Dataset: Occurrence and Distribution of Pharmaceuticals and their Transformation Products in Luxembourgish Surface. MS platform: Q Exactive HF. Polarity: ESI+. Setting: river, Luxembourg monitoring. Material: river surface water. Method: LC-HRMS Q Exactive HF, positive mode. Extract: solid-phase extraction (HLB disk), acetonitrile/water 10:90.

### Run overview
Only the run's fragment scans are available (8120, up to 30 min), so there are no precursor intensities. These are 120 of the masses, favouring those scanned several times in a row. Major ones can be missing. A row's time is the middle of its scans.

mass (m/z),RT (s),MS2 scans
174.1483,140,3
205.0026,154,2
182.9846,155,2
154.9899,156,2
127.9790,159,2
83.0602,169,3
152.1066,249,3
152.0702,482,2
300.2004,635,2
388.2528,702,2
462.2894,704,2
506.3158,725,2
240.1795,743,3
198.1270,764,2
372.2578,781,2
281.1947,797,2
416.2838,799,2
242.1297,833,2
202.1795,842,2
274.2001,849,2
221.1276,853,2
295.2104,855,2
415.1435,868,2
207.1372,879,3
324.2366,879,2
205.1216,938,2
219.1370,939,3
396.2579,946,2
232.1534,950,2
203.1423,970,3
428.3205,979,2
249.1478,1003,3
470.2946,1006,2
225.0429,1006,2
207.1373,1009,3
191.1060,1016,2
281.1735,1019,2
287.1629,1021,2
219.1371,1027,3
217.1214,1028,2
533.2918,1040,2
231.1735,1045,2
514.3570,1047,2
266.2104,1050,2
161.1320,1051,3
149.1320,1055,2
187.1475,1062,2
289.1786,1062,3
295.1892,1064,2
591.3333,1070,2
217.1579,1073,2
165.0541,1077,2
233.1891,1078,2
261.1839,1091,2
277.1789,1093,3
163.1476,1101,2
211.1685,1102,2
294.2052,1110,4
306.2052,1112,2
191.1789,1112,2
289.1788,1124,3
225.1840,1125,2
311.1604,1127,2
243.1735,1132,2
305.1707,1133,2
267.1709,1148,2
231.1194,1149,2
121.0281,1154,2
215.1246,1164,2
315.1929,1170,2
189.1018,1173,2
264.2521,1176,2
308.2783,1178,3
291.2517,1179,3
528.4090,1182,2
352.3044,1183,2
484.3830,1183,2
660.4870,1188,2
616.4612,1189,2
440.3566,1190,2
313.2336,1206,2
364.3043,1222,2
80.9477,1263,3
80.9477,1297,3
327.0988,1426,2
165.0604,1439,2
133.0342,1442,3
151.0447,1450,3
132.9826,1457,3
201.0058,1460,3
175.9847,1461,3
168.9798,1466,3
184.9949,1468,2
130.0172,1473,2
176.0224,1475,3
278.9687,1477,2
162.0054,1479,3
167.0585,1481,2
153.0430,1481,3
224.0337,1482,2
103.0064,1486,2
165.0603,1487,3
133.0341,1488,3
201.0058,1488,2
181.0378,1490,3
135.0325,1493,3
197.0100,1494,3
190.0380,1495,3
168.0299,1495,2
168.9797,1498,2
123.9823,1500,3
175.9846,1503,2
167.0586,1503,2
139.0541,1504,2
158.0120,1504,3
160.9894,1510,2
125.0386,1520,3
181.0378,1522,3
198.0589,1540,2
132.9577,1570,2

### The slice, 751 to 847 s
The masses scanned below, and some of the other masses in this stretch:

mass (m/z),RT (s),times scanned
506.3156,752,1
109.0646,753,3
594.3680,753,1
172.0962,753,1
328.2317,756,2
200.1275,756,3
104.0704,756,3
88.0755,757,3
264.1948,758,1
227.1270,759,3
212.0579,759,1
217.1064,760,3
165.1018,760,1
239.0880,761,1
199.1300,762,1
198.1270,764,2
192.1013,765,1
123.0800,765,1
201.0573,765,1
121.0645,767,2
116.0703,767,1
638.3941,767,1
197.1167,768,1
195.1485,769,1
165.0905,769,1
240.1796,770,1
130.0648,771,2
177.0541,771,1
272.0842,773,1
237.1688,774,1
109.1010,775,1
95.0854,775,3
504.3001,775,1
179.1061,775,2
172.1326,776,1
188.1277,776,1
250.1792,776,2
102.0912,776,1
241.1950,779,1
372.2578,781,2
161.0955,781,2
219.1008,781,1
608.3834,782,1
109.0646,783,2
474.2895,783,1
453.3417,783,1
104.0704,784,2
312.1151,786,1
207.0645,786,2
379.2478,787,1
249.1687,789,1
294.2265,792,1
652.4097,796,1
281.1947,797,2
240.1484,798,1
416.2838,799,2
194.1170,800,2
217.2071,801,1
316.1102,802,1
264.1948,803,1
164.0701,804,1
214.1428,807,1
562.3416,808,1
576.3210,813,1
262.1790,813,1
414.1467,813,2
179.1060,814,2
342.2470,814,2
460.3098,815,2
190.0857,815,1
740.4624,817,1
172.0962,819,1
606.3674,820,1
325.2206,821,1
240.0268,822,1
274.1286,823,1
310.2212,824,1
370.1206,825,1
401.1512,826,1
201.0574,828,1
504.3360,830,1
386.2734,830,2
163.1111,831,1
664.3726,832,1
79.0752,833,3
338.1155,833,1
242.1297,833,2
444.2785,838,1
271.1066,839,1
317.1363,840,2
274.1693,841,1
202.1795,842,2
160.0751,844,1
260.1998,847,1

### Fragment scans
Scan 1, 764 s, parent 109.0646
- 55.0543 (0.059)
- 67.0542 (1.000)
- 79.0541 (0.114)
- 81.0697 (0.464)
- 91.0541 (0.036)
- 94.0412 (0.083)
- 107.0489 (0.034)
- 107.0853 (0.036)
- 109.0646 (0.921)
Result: Composition C7H9O+; not identified further.
Peaks:
- 55.0543 = C4H7+ (loss of C3H2O)
- 67.0542 = C5H7+ (loss of C2H2O)
- 79.0541 = C6H7+ (loss of CH2O)
- 81.0697 = C6H9+ (loss of CO)
- 109.0646 = precursor

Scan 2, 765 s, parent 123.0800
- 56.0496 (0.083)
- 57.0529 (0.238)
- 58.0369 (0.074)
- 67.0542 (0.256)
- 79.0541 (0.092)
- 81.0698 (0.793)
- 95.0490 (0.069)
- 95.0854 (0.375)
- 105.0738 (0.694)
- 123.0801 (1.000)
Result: Likely formula C8H10O ([M+H]+, ion C8H11O+). Class: Phenols.
Candidates for C8H10O [M+H]+, with the chance of each:
- 3,4-Xylenol, Cc1ccc(O)cc1C (6%)
- 2-Methylbenzyl alcohol, Cc1ccccc1CO (4%)
- 2,4-dimethylphenol, Cc1ccc(O)c(C)c1 (4%)
- 4-Ethylphenol, CCc1ccc(O)cc1 (4%)
- 2,6-Xylenol, Cc1cccc(C)c1O (4%)
- not listed (78%)
Peaks:
- 67.0542 = C5H7+ (loss of C3H4O)
- 79.0541 = C6H7+ (loss of C2H4O)
- 81.0698 = C6H9+ (loss of C2H2O)
- 95.0490 = C6H7O+ (loss of C2H4)
- 95.0854 = C7H11+ (loss of CO)
- 123.0801 = precursor

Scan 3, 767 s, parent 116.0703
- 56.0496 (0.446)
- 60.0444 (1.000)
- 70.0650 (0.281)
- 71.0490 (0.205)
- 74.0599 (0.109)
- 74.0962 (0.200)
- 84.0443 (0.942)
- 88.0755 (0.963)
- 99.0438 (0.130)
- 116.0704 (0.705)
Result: Likely formula C5H9NO2 ([M+H]+, ion C5H10NO2+).
Peaks:
- 56.0496 = C3H6N+ (loss of C2H4O2)
- 60.0444 = C2H6NO+ (loss of C3H4O)
- 70.0650 = C4H8N+ (loss of CH2O2)
- 71.0490 = C4H7O+ (loss of CH3NO)
- 74.0599 = C3H8NO+ (loss of C2H2O)
- 84.0443 = C4H6NO+ (loss of CH4O)
- 88.0755 = C4H10NO+ (loss of CO)
- 99.0438 = C5H7O2+ (loss of NH3)
- 116.0704 = precursor

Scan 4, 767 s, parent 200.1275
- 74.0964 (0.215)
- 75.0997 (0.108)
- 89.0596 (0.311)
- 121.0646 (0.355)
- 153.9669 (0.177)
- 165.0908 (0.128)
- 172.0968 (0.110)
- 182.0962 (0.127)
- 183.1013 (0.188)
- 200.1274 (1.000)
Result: Composition C10H18NO3+; not identified further. Class: Phenol ethers.
Peaks:
- 89.0596 = C4H9O2+
- 121.0646 = C8H9O+
- 165.0908 = C10H13O2+ (loss of H2O + NH3)
- 172.0968 = C8H14NO3+ (loss of C2H4)
- 183.1013 = C10H15O3+ (loss of NH3)
- 200.1274 = precursor

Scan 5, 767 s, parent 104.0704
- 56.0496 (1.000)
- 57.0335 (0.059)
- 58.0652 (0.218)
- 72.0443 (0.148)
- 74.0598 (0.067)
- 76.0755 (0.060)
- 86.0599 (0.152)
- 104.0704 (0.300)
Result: Composition C4H10NO2+; not identified further.
Peaks:
- 56.0496 = C3H6N+ (loss of CH4O2)
- 57.0335 = C3H5O+ (loss of CH5NO)
- 58.0652 = C3H8N+ (loss of CH2O2)
- 72.0443 = C3H6NO+ (loss of CH4O)
- 74.0598 = C3H8NO+ (loss of CH2O)
- 76.0755 = C3H10NO+ (loss of CO)
- 86.0599 = C4H8NO+ (loss of H2O)
- 104.0704 = precursor

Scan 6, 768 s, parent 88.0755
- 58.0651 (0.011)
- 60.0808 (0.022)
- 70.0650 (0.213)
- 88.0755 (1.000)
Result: Likely formula C4H9NO ([M+H]+, ion C4H10NO+).
Candidates for C4H9NO [M+H]+, with the chance of each:
- 2-(1-Aziridinyl)ethanol, OCCN1CC1 (18%)
- (1-methylaziridin-2-yl)methanol, CN1CC1CO (9%)
- 2-(methylamino)prop-2-en-1-ol, C=C(CO)NC (8%)
- not listed (65%)
Peaks:
- 58.0651 = C3H8N+ (loss of CH2O)
- 60.0808 = C3H10N+ (loss of CO)
- 70.0650 = C4H8N+ (loss of H2O)
- 88.0755 = precursor

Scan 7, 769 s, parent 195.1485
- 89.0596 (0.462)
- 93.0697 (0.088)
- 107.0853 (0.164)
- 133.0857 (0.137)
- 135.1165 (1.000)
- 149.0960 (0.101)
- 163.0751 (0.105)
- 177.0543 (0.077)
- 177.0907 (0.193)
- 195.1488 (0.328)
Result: Best ion formula, uncertain: C11H19N2O+.
Peaks:
- 93.0697 = C7H9+
- 107.0853 = C8H11+ (loss of C3H8N2O)
- 135.1165 = C10H15+ (loss of CH4N2O)
- 149.0960 = C10H13O+ (loss of CH6N2)
- 195.1488 = precursor

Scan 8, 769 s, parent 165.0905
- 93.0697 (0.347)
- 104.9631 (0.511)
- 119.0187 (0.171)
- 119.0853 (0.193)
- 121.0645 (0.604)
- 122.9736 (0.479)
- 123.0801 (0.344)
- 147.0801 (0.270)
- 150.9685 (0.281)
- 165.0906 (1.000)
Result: Composition C10H13O2+; not identified further.
Peaks:
- 93.0697 = C7H9+ (loss of C3H4O2)
- 119.0853 = C9H11+ (loss of CH2O2)
- 121.0645 = C8H9O+ (loss of C2H4O)
- 123.0801 = C8H11O+ (loss of C2H2O)
- 147.0801 = C10H11O+ (loss of H2O)
- 165.0906 = precursor

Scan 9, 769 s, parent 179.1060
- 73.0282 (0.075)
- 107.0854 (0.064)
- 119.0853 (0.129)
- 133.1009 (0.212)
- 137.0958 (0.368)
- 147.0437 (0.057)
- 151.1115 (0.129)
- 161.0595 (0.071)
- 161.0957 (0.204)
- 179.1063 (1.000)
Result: Composition C11H15O2+; not identified further. Class: Organooxygen compounds.
Peaks:
- 73.0282 = C3H5O2+
- 107.0854 = C8H11+ (loss of C3H4O2)
- 119.0853 = C9H11+ (loss of C2H4O2)
- 133.1009 = C10H13+ (loss of CH2O2)
- 137.0958 = C9H13O+ (loss of C2H2O)
- 151.1115 = C10H15O+ (loss of CO)
- 161.0957 = C11H13O+ (loss of H2O)
- 179.1063 = precursor

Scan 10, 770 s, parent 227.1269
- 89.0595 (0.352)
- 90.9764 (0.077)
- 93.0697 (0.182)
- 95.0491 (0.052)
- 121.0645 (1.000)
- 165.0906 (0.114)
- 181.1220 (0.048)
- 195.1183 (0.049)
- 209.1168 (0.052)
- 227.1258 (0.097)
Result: Best ion formula, uncertain: C12H19O4+.
Peaks:
- 89.0595 = C4H9O2+
- 93.0697 = C7H9+
- 95.0491 = C6H7O+
- 121.0645 = C8H9O+
- 165.0906 = C10H13O2+ (loss of C2H6O2)
- 181.1220 = C11H17O2+ (loss of CH2O2)
- 209.1168 = C12H17O3+ (loss of H2O)
- 227.1258 = precursor

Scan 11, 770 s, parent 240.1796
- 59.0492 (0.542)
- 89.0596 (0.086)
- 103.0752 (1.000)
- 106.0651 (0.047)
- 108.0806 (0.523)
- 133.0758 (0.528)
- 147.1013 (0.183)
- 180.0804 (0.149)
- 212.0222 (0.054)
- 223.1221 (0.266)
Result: Composition C10H26NO5+; not identified further. Class: Organooxygen compounds.
Peaks:
- 59.0492 = C3H7O+
- 89.0596 = C4H9O2+
- 103.0752 = C5H11O2+
- 147.1013 = C7H15O3+

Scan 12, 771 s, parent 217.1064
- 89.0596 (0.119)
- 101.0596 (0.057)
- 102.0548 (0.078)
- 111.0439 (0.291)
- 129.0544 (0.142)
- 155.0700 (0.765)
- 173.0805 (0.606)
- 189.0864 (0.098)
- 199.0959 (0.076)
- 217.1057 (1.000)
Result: Composition C10H17O5+; not identified further.
Peaks:
- 89.0596 = C4H9O2+
- 101.0596 = C5H9O2+
- 111.0439 = C6H7O2+
- 129.0544 = C6H9O3+ (loss of C4H8O2)
- 155.0700 = C8H11O3+ (loss of C2H6O2)
- 173.0805 = C8H13O4+ (loss of C2H4O)
- 199.0959 = C10H15O4+ (loss of H2O)
- 217.1057 = precursor

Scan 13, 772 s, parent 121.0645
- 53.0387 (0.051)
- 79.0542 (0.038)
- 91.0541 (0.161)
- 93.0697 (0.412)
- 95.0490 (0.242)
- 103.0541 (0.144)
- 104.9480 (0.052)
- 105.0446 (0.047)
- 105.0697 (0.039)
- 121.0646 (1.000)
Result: Composition C8H9O+; not identified further.
Peaks:
- 53.0387 = C4H5+ (loss of C4H4O)
- 79.0542 = C6H7+ (loss of C2H2O)
- 91.0541 = C7H7+ (loss of CH2O)
- 93.0697 = C7H9+ (loss of CO)
- 95.0490 = C6H7O+ (loss of C2H2)
- 103.0541 = C8H7+ (loss of H2O)
- 121.0646 = precursor

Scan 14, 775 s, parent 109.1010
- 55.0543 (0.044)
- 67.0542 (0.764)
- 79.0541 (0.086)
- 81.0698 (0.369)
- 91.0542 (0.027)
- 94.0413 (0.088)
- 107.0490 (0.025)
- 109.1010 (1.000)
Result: Composition C8H13+; not identified further.
Peaks:
- 55.0543 = C4H7+ (loss of C4H6)
- 67.0542 = C5H7+ (loss of C3H6)
- 79.0541 = C6H7+ (loss of C2H6)
- 81.0698 = C6H9+ (loss of C2H4)
- 109.1010 = precursor

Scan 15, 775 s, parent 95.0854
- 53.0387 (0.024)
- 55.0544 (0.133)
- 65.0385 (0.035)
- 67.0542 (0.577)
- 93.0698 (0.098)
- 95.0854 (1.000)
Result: Composition C7H11+; not identified further.
Peaks:
- 53.0387 = C4H5+ (loss of C3H6)
- 55.0544 = C4H7+ (loss of C3H4)
- 65.0385 = C5H5+ (loss of C2H6)
- 67.0542 = C5H7+ (loss of C2H4)
- 95.0854 = precursor

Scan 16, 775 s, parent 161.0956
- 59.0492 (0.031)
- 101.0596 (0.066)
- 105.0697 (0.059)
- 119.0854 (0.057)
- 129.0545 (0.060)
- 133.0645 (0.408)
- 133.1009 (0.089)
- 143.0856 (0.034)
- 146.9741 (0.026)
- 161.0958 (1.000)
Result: Composition C11H13O+; not identified further.
Peaks:
- 59.0492 = C3H7O+
- 105.0697 = C8H9+ (loss of C3H4O)
- 119.0854 = C9H11+ (loss of C2H2O)
- 133.0645 = C9H9O+ (loss of C2H4)
- 133.1009 = C10H13+ (loss of CO)
- 143.0856 = C11H11+ (loss of H2O)
- 161.0958 = precursor

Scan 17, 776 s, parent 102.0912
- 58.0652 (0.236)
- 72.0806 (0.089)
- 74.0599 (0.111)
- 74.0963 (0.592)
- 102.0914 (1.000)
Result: Composition C5H12NO+; not identified further.
Peaks:
- 58.0652 = C3H8N+ (loss of C2H4O)
- 72.0806 = C4H10N+ (loss of CH2O)
- 74.0599 = C3H8NO+ (loss of C2H4)
- 74.0963 = C4H12N+ (loss of CO)
- 102.0914 = precursor

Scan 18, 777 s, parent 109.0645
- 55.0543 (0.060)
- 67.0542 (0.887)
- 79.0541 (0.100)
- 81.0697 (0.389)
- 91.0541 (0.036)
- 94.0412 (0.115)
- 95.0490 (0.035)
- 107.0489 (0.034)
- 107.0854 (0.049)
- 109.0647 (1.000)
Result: Composition C7H9O+; not identified further.
Peaks:
- 55.0543 = C4H7+ (loss of C3H2O)
- 67.0542 = C5H7+ (loss of C2H2O)
- 79.0541 = C6H7+ (loss of CH2O)
- 81.0697 = C6H9+ (loss of CO)
- 91.0541 = C7H7+ (loss of H2O)
- 94.0412 = C6H6O+•
- 109.0647 = precursor

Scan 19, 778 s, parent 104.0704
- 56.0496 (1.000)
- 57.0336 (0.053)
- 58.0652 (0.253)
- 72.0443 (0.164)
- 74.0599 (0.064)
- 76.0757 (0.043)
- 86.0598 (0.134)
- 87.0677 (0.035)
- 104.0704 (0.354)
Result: Composition C4H10NO2+; not identified further.
Peaks:
- 56.0496 = C3H6N+ (loss of CH4O2)
- 57.0336 = C3H5O+ (loss of CH5NO)
- 58.0652 = C3H8N+ (loss of CH2O2)
- 72.0443 = C3H6NO+ (loss of CH4O)
- 74.0599 = C3H8NO+ (loss of CH2O)
- 76.0757 = C3H10NO+ (loss of CO)
- 86.0598 = C4H8NO+ (loss of H2O)
- 104.0704 = precursor

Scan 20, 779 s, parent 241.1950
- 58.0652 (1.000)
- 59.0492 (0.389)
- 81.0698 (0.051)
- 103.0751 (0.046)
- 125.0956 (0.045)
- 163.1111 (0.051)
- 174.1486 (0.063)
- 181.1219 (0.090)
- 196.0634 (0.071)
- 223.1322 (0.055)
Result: Low-mass fragments fit 81.0698 C6H9+.

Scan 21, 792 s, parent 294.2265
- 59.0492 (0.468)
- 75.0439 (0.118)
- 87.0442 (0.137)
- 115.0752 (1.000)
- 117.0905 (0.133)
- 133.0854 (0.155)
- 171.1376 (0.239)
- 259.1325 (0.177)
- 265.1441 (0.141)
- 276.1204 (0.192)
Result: Best ion formula, uncertain: C14H32NO5+. The call may need more than this one scan.
Peaks:
- 59.0492 = C3H7O+
- 75.0439 = C3H7O2+
- 87.0442 = C4H7O2+
- 115.0752 = C6H11O2+
- 117.0905 = C6H13O2+
- 133.0854 = C6H13O3+

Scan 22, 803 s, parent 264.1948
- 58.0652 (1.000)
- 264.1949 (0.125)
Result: [M+H]+ of C16H25NO2; a weak lead is Tramadol, COc1cccc(C2(O)CCCCC2CN(C)C)c1 or something close to it.
Candidates for C16H25NO2 [M+H]+, with the chance of each:
- Tramadol, COc1cccc(C2(O)CCCCC2CN(C)C)c1 (38%)
- CC1CCCC(CN(C)C)C1(O)c1cccc(O)c1 (12%)
- Desvenlafaxine, CN(C)CC(c1ccc(O)cc1)C1(O)CCCCC1 (10%)
- CC1CCC(CN(C)C)C(O)(c2cccc(O)c2)C1 (3%)
- not listed (37%)
Peaks:
- 58.0652 = C3H8N+
- 264.1949 = precursor

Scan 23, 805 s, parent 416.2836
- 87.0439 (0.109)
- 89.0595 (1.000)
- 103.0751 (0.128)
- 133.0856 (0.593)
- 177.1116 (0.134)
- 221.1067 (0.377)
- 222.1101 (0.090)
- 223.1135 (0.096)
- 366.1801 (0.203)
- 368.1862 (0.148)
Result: Likely formula C18H38O9 ([M+NH4]+, ion C18H42NO9+).
Candidates for C18H38O9 [M+NH4]+, with the chance of each:
- OCCOCCOCCOCCCOCCCOCCOCCOCCO (21%)
- OCCOCCOCCOCCCCOCCOCCOCCOCCO (16%)
- COCCOCCCOCCOCCOCCOCCOCCOCCO (5%)
- COCCOCCOCCOCCOCCOCCCOCCOCCO (3%)
- 3,6,9,12,15,18,21,24-octaoxahexacosan-1-ol, CCOCCOCCOCCOCCOCCOCCOCCOCCO (3%)
- not listed (52%)
Peaks:
- 87.0439 = C4H7O2+
- 89.0595 = C4H9O2+
- 103.0751 = C5H11O2+
- 133.0856 = C6H13O3+
- 177.1116 = C8H17O4+

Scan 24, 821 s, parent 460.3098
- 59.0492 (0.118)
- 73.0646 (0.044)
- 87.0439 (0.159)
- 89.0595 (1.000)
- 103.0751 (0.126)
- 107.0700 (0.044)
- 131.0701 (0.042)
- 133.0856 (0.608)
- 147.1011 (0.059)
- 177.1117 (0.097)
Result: Likely formula C20H42O10 ([M+NH4]+, ion C20H46NO10+). Class: Organooxygen compounds.
Candidates for C20H42O10 [M+NH4]+, with the chance of each:
- CC(O)COC(C)COCCOCCOCCOCCOCCOCCOCCO (in silico) (9%)
- CC(CO)OCC(C)OCCOCCOCCOCCOCCOCCOCCO (in silico) (6%)
- not listed (85%)
Peaks:
- 59.0492 = C3H7O+
- 73.0646 = C4H9O+
- 87.0439 = C4H7O2+
- 89.0595 = C4H9O2+
- 103.0751 = C5H11O2+
- 107.0700 = C4H11O3+
- 131.0701 = C6H11O3+
- 133.0856 = C6H13O3+
- 147.1011 = C7H15O3+
- 177.1117 = C8H17O4+

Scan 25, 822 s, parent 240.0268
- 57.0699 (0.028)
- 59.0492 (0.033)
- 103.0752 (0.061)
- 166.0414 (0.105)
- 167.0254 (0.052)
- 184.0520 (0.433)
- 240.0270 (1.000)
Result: Low-mass fragments fit 59.0492 C3H7O+, 57.0699 C4H9+.

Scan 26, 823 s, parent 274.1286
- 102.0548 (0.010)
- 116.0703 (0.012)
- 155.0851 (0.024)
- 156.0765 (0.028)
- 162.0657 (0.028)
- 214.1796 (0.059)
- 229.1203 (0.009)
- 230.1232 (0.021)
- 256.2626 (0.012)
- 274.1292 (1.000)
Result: Low-mass fragments fit 116.0703 C5H10NO2+, 102.0548 C4H8NO2+.

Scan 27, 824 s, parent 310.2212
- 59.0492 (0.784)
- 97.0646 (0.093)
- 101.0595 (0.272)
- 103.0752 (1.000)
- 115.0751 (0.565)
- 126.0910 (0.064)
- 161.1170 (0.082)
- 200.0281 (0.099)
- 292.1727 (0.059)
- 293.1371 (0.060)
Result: Likely formula C14H28O6 ([M+NH4]+, ion C14H32NO6+). Class: Organooxygen compounds.
Peaks:
- 59.0492 = C3H7O+
- 97.0646 = C6H9O+
- 101.0595 = C5H9O2+
- 103.0752 = C5H11O2+
- 115.0751 = C6H11O2+
- 161.1170 = C8H17O3+

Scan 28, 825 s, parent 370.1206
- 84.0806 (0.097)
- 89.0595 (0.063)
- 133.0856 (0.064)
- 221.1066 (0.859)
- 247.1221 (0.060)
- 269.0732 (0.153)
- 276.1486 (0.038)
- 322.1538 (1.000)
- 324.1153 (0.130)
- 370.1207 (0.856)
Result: Likely formula C19H19N3O3S ([M+H]+, ion C19H20N3O3S+). Class: Benzothiazepines.
Candidates for C19H19N3O3S [M+H]+, with the chance of each:
- O=C(O)CN1CCN(C2=Nc3ccccc3S(=O)c3ccccc32)CC1 (in silico) (22%)
- not listed (78%)
Peaks:
- 84.0806 = C5H10N+
- 221.1066 = C15H13N2+
- 247.1221 = C17H15N2+
- 269.0732 = C15H13N2OS+
- 322.1538 = C19H20N3O2+ (loss of OS)
- 324.1153 = C18H18N3OS+ (loss of CH2O2)
- 370.1207 = precursor

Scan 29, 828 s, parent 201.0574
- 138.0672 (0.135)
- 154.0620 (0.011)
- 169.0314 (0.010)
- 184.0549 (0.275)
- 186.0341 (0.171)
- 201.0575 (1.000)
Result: Likely formula C9H12O3S ([M+H]+, ion C9H13O3S+).
Peaks:
- 138.0672 = C8H10O2+•
- 184.0549 = C9H12O2S+•
- 186.0341 = C8H10O3S+•
- 201.0575 = precursor

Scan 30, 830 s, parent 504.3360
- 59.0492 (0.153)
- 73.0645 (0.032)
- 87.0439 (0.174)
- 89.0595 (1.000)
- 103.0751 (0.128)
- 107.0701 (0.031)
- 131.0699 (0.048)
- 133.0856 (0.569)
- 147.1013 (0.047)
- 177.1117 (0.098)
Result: Likely formula C22H46O11 ([M+NH4]+, ion C22H50NO11+). Class: Organooxygen compounds.
Candidates for C22H46O11 [M+NH4]+, with the chance of each:
- CC(O)COC(C)COCCOCCOCCOCCOCCOCCOCCOCCO (in silico) (8%)
- COCCOCCOCCOCCOCCOCCOCCOCCOCCOCCOC (8%)
- COCCOCCOCCOCCOCCOCCOCCOCCOCCOCCCO (3%)
- not listed (81%)
Peaks:
- 59.0492 = C3H7O+
- 87.0439 = C4H7O2+
- 89.0595 = C4H9O2+
- 103.0751 = C5H11O2+
- 131.0699 = C6H11O3+
- 133.0856 = C6H13O3+
- 147.1013 = C7H15O3+
- 177.1117 = C8H17O4+

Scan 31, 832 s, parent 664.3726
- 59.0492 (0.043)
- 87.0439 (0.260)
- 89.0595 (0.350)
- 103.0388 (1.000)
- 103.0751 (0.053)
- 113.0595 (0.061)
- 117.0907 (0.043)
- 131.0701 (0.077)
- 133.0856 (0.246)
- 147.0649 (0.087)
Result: Likely formula C28H54O16 ([M+NH4]+, ion C28H58NO16+). Class: Carboxylic acids and derivatives.
Candidates for C28H54O16 [M+NH4]+, with the chance of each:
- COC(=O)CCOCCOCCOCCOCCOCCOCCOCCOCCOCCOCCOCCOCC(=O)O (23%)
- CC(=O)OCCOCCOCCOCCOCCOCCOCCOCCOCCOCCOCCOCCOCC(=O)O (11%)
- COC(=O)COCCOCCOCCOCCOCCOCCOCCOCCOCCOCCOCCOCC(=O)OC (9%)
- COC(=O)CCOCCOCCOCCOCCOCCOCCOCCOCCOCCOCCOCCOC(=O)OC (in silico) (3%)
- not listed (54%)
Peaks:
- 59.0492 = C3H7O+
- 87.0439 = C4H7O2+
- 89.0595 = C4H9O2+
- 103.0388 = C4H7O3+
- 103.0751 = C5H11O2+
- 113.0595 = C6H9O2+
- 117.0907 = C6H13O2+
- 131.0701 = C6H11O3+
- 133.0856 = C6H13O3+
- 147.0649 = C6H11O4+

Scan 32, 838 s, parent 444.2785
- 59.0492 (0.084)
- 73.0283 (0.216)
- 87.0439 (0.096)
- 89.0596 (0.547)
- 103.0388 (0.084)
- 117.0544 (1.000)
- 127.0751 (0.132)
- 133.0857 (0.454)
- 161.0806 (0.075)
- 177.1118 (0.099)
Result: Likely formula C19H38O10 ([M+NH4]+, ion C19H42NO10+). Class: Carboxylic acids and derivatives.
Peaks:
- 59.0492 = C3H7O+
- 73.0283 = C3H5O2+
- 87.0439 = C4H7O2+
- 89.0596 = C4H9O2+
- 103.0388 = C4H7O3+
- 117.0544 = C5H9O3+
- 127.0751 = C7H11O2+
- 133.0857 = C6H13O3+
- 161.0806 = C7H13O4+
- 177.1118 = C8H17O4+

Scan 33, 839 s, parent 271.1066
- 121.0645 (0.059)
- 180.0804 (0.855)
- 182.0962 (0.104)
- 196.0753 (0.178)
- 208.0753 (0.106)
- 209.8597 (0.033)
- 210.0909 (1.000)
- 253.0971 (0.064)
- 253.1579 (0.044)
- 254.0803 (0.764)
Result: Likely formula C15H14N2O3 ([M+H]+, ion C15H15N2O3+).
Candidates for C15H14N2O3 [M+H]+, with the chance of each:
- 10,11-Dihydro-10,11-dihydroxycarbamazepine, NC(=O)N1c2ccccc2C(O)C(O)c2ccccc21 (36%)
- not listed (64%)
Peaks:
- 121.0645 = C8H9O+
- 180.0804 = C13H10N+ (loss of C2H5NO3)
- 182.0962 = C13H12N+ (loss of C2H3NO3)
- 196.0753 = C13H10NO+ (loss of C2H5NO2)
- 208.0753 = C14H10NO+ (loss of CH5NO2)
- 210.0909 = C14H12NO+ (loss of CH3NO2)
- 253.0971 = C15H13N2O2+ (loss of H2O)
- 254.0803 = C15H12NO3+ (loss of NH3)

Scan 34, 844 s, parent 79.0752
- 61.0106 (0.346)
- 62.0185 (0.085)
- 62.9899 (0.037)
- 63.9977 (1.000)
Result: Best ion formula, uncertain: C3H11O2+. This ion alone may not settle the call.

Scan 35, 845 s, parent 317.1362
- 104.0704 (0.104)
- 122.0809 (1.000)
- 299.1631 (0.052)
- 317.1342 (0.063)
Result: Formula candidates: C12H22N4O4P+, score 0.35. Low-mass fragments fit 122.0809 C4H12NO3+, 104.0704 C4H10NO2+.

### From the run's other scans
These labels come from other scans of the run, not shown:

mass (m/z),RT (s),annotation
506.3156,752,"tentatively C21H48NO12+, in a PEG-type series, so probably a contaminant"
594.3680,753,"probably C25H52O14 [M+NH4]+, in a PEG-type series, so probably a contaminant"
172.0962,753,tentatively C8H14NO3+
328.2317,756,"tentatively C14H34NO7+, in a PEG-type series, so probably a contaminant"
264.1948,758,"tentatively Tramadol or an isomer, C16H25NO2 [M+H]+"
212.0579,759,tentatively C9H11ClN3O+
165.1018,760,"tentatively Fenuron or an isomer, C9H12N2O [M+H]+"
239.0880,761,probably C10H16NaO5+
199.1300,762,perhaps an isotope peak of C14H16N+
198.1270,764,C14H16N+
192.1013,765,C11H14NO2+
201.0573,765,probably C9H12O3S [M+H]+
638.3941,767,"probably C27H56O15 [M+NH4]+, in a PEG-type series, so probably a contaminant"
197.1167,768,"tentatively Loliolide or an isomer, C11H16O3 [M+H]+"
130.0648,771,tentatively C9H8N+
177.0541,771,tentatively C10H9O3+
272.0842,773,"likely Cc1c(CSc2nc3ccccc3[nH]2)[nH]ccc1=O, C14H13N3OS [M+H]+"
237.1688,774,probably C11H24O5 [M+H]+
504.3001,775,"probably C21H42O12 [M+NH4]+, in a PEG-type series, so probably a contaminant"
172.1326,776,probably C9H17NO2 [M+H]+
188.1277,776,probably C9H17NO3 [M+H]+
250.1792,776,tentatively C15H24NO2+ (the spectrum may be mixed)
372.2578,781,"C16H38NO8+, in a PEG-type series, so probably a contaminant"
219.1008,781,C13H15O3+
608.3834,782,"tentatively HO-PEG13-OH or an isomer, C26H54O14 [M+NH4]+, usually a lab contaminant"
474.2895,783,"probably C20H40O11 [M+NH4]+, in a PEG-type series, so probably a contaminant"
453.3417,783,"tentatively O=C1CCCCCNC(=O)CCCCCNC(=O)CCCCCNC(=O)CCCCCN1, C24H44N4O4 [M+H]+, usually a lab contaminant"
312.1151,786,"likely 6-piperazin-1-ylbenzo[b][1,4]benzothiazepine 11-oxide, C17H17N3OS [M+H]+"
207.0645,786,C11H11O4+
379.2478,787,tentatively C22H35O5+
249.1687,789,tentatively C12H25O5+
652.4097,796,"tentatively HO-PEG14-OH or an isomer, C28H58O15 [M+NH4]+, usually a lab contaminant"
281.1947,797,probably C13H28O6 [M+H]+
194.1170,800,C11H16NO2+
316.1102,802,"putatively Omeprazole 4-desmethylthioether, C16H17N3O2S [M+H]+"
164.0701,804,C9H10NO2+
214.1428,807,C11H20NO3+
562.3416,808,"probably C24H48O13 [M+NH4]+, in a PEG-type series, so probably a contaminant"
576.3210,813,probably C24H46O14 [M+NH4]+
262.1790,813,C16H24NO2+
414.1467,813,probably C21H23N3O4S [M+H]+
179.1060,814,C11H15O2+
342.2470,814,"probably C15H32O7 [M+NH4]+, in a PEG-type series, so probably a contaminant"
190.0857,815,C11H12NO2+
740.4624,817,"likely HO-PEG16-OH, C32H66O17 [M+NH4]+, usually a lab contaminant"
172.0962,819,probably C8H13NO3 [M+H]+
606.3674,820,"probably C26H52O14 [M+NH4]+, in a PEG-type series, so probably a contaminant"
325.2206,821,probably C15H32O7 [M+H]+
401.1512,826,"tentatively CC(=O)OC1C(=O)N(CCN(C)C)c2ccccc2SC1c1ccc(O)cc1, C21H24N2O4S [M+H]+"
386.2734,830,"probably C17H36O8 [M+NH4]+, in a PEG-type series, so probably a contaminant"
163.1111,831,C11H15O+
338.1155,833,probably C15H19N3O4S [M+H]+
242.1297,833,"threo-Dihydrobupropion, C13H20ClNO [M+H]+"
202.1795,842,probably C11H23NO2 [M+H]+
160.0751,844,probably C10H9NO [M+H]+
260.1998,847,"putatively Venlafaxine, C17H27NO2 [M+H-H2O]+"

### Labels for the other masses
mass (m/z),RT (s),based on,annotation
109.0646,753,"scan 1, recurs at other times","C7H9O+ (perhaps background, or a peak's tail)"
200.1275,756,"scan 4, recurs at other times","C10H18NO3+ (perhaps background, or a peak's tail)"
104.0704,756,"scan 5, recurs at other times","C4H10NO2+ (perhaps background, or a peak's tail)"
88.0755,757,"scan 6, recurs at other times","probably C4H9NO [M+H]+ (perhaps background, or a peak's tail)"
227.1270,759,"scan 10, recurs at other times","tentatively C12H19O4+ (perhaps background, or a peak's tail)"
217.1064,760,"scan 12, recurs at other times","C10H17O5+ (perhaps background, or a peak's tail)"
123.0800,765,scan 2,probably C8H10O [M+H]+
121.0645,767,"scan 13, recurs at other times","C8H9O+ (perhaps background, or a peak's tail)"
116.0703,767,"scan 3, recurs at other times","probably C5H9NO2 [M+H]+ (perhaps background, or a peak's tail)"
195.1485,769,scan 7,tentatively C11H19N2O+
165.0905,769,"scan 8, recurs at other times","C10H13O2+ (perhaps background, or a peak's tail)"
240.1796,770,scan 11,"C10H26NO5+, in a PEG-type series, so probably a contaminant"
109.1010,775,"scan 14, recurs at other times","C8H13+ (perhaps background, or a peak's tail)"
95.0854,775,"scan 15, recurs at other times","C7H11+ (perhaps background, or a peak's tail)"
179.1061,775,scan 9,C11H15O2+
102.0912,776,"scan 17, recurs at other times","C5H12NO+ (perhaps background, or a peak's tail)"
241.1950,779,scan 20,unknown
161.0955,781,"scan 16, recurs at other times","C11H13O+ (perhaps background, or a peak's tail)"
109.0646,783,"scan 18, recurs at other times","C7H9O+ (perhaps background, or a peak's tail)"
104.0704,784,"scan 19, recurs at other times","C4H10NO2+ (perhaps background, or a peak's tail)"
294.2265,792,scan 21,tentatively C14H32NO5+
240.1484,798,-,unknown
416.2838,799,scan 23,"probably C18H38O9 [M+NH4]+, in a PEG-type series, so probably a contaminant"
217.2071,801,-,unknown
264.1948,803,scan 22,"tentatively Tramadol or an isomer, C16H25NO2 [M+H]+"
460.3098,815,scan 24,"probably C20H42O10 [M+NH4]+, in a PEG-type series, so probably a contaminant"
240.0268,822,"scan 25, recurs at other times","unknown (perhaps background, or a peak's tail)"
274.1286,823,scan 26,unknown
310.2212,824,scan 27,probably C14H28O6 [M+NH4]+
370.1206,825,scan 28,probably C19H19N3O3S [M+H]+
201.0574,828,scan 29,probably C9H12O3S [M+H]+
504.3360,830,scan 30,"probably C22H46O11 [M+NH4]+, in a PEG-type series, so probably a contaminant"
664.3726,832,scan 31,probably C28H54O16 [M+NH4]+
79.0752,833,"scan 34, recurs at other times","tentatively C3H11O2+ (perhaps background, or a peak's tail)"
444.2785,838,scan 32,probably C19H38O10 [M+NH4]+
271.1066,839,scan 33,probably C15H14N2O3 [M+H]+
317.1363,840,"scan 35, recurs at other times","unknown (perhaps background, or a peak's tail)"
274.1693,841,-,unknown